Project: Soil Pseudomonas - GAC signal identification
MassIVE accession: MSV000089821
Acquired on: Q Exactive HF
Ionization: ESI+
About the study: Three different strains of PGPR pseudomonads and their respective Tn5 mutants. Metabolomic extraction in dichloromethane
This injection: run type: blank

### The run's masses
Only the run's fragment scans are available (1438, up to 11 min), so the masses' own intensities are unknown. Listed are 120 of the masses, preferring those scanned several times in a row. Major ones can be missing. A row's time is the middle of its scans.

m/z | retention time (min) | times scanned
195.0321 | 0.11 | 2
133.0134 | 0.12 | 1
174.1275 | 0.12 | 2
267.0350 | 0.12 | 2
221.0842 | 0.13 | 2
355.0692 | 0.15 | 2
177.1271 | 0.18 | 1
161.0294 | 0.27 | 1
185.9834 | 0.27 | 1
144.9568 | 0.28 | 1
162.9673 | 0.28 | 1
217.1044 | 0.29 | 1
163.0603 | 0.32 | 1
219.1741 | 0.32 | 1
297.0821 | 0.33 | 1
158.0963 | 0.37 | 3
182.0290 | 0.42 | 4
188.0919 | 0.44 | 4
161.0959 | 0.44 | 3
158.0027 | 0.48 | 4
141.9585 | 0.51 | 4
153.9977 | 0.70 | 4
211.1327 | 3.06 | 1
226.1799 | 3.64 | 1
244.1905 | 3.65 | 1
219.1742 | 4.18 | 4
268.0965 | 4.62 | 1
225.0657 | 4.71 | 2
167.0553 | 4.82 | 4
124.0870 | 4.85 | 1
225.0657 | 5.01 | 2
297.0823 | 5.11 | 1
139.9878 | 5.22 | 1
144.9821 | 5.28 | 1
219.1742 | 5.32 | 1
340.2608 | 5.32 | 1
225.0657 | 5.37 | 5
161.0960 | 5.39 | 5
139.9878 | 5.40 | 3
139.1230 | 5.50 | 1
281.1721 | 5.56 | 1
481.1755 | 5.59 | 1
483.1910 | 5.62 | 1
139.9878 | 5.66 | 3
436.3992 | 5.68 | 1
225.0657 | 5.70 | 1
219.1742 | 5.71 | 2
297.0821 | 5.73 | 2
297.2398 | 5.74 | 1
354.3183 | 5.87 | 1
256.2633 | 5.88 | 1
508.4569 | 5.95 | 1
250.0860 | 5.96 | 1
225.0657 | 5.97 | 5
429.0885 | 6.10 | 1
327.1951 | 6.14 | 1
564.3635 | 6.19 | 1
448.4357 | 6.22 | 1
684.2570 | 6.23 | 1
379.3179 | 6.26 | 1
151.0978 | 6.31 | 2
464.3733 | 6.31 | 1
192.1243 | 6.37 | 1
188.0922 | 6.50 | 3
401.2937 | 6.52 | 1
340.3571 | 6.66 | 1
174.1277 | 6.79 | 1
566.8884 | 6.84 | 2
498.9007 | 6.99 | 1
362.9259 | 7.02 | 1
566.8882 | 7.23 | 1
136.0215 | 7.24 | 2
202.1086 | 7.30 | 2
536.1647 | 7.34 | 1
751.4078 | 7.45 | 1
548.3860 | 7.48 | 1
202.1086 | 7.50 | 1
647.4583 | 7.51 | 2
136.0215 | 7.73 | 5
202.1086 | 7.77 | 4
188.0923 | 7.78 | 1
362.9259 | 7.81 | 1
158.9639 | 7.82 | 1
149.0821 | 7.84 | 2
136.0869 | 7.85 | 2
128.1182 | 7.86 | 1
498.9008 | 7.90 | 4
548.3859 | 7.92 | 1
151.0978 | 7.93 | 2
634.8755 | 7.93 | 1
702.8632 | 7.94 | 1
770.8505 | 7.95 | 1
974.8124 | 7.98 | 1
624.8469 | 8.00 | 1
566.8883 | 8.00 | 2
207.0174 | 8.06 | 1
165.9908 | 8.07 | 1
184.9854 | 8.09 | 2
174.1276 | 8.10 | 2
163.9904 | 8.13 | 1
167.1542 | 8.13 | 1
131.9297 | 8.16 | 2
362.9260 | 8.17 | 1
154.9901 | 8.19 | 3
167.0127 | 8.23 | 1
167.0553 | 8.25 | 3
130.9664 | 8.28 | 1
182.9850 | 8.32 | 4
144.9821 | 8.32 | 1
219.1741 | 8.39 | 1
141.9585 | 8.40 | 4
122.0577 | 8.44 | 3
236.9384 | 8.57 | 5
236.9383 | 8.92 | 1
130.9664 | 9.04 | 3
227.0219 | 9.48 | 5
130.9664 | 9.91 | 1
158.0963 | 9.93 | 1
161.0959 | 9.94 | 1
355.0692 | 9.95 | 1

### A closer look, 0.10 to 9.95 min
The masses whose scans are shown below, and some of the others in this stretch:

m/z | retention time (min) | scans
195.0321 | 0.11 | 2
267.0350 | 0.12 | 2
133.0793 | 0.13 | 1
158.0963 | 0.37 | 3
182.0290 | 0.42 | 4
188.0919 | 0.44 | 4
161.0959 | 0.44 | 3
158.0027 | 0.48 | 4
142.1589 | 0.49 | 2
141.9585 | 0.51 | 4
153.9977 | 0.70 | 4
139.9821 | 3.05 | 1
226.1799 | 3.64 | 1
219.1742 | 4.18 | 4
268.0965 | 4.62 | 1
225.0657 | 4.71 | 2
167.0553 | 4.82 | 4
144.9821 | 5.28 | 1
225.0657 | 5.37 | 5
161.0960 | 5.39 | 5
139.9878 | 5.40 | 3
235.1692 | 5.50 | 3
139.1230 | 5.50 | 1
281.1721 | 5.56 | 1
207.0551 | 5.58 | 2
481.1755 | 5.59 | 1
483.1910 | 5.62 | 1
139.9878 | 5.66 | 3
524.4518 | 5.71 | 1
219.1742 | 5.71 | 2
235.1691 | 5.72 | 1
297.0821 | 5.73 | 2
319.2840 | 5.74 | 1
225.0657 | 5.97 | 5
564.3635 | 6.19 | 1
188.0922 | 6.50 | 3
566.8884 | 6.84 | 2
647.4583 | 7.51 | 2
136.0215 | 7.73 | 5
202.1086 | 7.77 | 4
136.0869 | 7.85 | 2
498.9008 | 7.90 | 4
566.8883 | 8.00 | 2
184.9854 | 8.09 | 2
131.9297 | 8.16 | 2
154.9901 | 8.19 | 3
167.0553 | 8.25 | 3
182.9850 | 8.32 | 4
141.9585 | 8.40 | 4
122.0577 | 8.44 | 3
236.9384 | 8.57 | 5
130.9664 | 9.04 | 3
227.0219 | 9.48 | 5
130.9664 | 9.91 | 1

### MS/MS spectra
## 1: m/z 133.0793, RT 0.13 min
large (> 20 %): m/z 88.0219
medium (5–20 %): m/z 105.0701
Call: Likely formula C5H12N2S ([M+H]+, ion C5H13N2S+). Confidence 0.97.
Peak assignments:
88.0219 = C3H6NS+ loss of C2H7N
Ranked candidates for C5H12N2S [M+H]+:
Tetramethylthiourea, CN(C)C(=S)N(C)C 14%
N,N'-Diethylthiourea, CCNC(=S)NCC 8%
none of these 78%

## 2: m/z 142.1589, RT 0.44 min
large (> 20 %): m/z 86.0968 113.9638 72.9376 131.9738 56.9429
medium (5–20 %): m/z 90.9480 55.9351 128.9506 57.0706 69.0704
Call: Ion formula C9H20N+; adduct and structure open. Some main peaks are unassigned, so the spectrum may be mixed.

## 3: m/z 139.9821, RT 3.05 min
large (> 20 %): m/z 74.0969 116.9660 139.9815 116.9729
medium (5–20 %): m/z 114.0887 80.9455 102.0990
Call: Reads as inorganic or metal-containing ion. Confidence 0.80.

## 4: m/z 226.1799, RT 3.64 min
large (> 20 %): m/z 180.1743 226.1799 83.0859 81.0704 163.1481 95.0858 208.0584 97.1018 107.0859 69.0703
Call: Ion formula C13H24NO2+; adduct and structure open. Confidence 1.00.
Peak assignments:
69.0703 = C5H9+ loss of C8H15NO2
81.0704 = C6H9+ loss of C7H15NO2
83.0859 = C6H11+ loss of C7H13NO2
95.0858 = C7H11+ loss of C6H13NO2
97.1018 = C7H13+ loss of C6H11NO2
107.0859 = C8H11+ loss of C5H13NO2
163.1481 = C12H19+ loss of CH5NO2
180.1743 = C12H22N+ loss of CH2O2
226.1799 = precursor

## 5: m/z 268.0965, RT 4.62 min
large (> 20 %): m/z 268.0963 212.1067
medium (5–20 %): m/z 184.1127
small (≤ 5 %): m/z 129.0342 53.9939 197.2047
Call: Ion formula C16H14NO3+; adduct and structure open. Confidence 1.00. Likely class: Coumarins and derivatives.
Peak assignments:
129.0342 = C9H5O+ loss of C7H9NO2
184.1127 = C13H14N+ loss of C3O3
212.1067 = C14H14NO+ loss of C2O2
268.0963 = precursor

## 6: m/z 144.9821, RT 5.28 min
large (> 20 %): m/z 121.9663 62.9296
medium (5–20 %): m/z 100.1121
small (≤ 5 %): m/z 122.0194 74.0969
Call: Reads as inorganic or metal-containing ion. Confidence 0.80.

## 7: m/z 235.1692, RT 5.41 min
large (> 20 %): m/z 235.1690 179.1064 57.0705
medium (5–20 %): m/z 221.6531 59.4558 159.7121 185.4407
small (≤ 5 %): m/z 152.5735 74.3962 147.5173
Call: Likely 3,5-Ditert-butyl-4-hydroxybenzaldehyde, CC(C)(C)c1cc(C=O)cc(C(C)(C)C)c1O or a close isomer (C15H22O2, [M+H]+). Confidence 0.70.
Peak assignments:
57.0705 = C4H9+ loss of C11H14O2
179.1064 = C11H15O2+ loss of C4H8
235.1690 = precursor
Ranked candidates for C15H22O2 [M+H]+:
3,5-Ditert-butyl-4-hydroxybenzaldehyde, CC(C)(C)c1cc(C=O)cc(C(C)(C)C)c1O 37%
3,5-Di-tert-butylsalicylaldehyde, CC(C)(C)c1cc(C=O)c(O)c(C(C)(C)C)c1 18%
none of these 45%

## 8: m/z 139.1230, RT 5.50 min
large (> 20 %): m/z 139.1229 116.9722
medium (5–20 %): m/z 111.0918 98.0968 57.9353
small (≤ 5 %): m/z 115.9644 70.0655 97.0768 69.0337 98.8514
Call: Best ion formula, uncertain: C8H15N2+.

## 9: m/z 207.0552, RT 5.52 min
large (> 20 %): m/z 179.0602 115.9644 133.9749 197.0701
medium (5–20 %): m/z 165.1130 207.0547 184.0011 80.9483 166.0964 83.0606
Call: Likely phenazine-1-carboxylic acid, O=C(O)c1cccc2nc3ccccc3nc12 or a close isomer (C13H8N2O2, [M+H-H2O]+).

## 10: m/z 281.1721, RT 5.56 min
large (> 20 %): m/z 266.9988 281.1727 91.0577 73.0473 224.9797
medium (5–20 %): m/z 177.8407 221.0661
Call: Reads as siloxane background ion. Confidence 0.95.

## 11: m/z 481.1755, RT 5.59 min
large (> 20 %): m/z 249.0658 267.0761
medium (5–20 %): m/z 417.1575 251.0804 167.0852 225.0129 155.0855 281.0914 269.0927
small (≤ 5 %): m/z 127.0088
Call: Likely formula C29H24N2O5 ([M+H]+, ion C29H25N2O5+). Confidence 0.85. Likely class: Diazanaphthalenes.
Peak assignments:
155.0855 = C12H11+
167.0852 = C13H11+
249.0658 = C15H9N2O2+
267.0761 = C15H11N2O3+
269.0927 = C15H13N2O3+
281.0914 = C16H13N2O3+
417.1575 = C25H23NO5+•

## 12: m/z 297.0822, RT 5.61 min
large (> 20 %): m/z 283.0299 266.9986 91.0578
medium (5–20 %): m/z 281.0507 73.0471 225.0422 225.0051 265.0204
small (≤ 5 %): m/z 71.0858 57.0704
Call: Likely iron adduct ion: FeC10H25O4S+. Confidence 0.68.

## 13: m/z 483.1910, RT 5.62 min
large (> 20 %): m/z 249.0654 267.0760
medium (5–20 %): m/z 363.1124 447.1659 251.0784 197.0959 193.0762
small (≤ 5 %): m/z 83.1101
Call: Best ion formula, uncertain: C29H27N2O5+. This ion alone may not settle the call. Confidence 0.51.
Peak assignments:
193.0762 = C13H9N2+
197.0959 = C14H13O+
249.0654 = C15H9N2O2+
267.0760 = C15H11N2O3+
363.1124 = C24H15N2O2+ loss of C5H12O3

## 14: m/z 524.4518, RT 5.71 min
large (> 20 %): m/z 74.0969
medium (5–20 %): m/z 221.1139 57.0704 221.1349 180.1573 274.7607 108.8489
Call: Fragments with one fitting formula: 74.0969 C4H12N+, 57.0704 C4H9+. Formula: undetermined. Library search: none.

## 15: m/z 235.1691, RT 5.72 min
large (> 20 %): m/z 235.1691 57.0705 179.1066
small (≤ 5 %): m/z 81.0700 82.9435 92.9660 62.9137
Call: Likely 3,5-Ditert-butyl-4-hydroxybenzaldehyde, CC(C)(C)c1cc(C=O)cc(C(C)(C)C)c1O (C15H22O2, [M+H]+). Confidence 0.74.
Peak assignments:
57.0705 = C4H9+ from *C(C)(C)C
81.0700 = C6H9+ loss of C9H14O2
179.1066 = C11H15O2+ from *c1cc(C=O)cc(C(C)(C)C)c1O
235.1691 = precursor
Ranked candidates for C15H22O2 [M+H]+:
3,5-Ditert-butyl-4-hydroxybenzaldehyde, CC(C)(C)c1cc(C=O)cc(C(C)(C)C)c1O 74%
3,5-Di-tert-butylsalicylaldehyde, CC(C)(C)c1cc(C=O)c(O)c(C(C)(C)C)c1 6%
none of these 20%

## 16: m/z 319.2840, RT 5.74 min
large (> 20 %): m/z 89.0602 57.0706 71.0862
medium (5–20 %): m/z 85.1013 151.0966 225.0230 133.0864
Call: [M+H]+, C18H38O4, CCCCCCCCCCCCOCCOCCOCCO, Triethylene Glycol Monododecyl Ether [level 2] The spectrum does not place double bonds or branches.
Peak assignments:
57.0706 = C4H9+
71.0862 = C5H11+
85.1013 = C6H13+
151.0966 = C6H15O4+ loss of C12H24

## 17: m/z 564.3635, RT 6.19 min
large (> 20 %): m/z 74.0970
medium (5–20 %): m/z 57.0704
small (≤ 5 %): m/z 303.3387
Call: Fragments with one fitting formula: 74.0970 C4H12N+, 57.0704 C4H9+. Tentative formulas, best first: C30H50N3O7+ 0.16. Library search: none.

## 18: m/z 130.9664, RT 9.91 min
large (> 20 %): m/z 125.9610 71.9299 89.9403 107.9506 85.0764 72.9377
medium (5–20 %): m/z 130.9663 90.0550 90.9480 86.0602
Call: Reads as inorganic or metal-containing ion. Confidence 0.80.

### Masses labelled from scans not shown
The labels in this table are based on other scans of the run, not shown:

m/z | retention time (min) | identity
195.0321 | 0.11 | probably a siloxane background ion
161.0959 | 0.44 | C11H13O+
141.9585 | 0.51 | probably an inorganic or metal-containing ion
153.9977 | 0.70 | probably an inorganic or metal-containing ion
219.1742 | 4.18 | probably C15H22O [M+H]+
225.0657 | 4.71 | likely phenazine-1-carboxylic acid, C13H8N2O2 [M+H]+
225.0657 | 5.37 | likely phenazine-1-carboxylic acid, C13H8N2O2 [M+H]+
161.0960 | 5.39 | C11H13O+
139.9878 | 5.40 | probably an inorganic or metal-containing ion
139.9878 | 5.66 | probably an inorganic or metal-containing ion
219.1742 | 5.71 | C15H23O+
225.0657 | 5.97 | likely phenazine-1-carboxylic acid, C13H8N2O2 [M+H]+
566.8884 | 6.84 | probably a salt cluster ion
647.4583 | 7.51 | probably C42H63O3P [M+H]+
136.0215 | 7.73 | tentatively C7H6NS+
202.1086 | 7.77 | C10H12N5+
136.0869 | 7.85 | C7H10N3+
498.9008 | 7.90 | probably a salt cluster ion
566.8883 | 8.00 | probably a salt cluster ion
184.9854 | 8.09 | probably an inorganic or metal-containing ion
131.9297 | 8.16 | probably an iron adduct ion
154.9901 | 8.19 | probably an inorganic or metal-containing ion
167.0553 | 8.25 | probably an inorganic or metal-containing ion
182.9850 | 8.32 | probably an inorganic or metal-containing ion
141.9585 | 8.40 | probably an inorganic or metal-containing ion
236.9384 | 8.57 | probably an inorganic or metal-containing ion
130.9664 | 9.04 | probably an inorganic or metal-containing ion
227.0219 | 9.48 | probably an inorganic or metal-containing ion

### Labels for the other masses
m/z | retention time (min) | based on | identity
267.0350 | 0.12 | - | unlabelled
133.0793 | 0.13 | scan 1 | probably C5H12N2S [M+H]+
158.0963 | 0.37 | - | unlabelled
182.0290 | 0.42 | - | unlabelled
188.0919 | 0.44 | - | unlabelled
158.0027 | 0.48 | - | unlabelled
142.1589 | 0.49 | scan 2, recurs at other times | probably C9H20N+ (the spectrum may be mixed) (perhaps background, or a peak's tail)
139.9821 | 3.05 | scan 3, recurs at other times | probably an inorganic or metal-containing ion (perhaps background, or a peak's tail)
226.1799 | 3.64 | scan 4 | C13H24NO2+
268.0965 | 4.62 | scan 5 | C16H14NO3+
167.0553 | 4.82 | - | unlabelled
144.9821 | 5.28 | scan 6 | probably an inorganic or metal-containing ion
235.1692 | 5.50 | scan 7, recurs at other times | likely 3,5-Ditert-butyl-4-hydroxybenzaldehyde or an isomer, C15H22O2 [M+H]+, usually a lab contaminant (perhaps background, or a peak's tail)
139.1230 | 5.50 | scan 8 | tentatively C8H15N2+
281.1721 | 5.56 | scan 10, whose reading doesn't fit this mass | unlabelled
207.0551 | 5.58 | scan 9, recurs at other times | likely phenazine-1-carboxylic acid or an isomer, C13H8N2O2 [M+H-H2O]+ (perhaps background, or a peak's tail)
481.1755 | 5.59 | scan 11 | probably C29H24N2O5 [M+H]+
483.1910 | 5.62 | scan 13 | tentatively C29H27N2O5+
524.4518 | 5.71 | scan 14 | unlabelled
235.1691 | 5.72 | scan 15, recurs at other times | likely 3,5-Ditert-butyl-4-hydroxybenzaldehyde, C15H22O2 [M+H]+, usually a lab contaminant (perhaps background, or a peak's tail)
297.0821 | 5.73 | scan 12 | probably an iron adduct ion
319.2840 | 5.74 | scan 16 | putatively Triethylene Glycol Monododecyl Ether or an isomer, C18H38O4 [M+H]+, usually a lab contaminant
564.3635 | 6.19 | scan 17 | unlabelled
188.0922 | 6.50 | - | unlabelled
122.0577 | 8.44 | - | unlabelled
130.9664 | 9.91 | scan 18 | probably an inorganic or metal-containing ion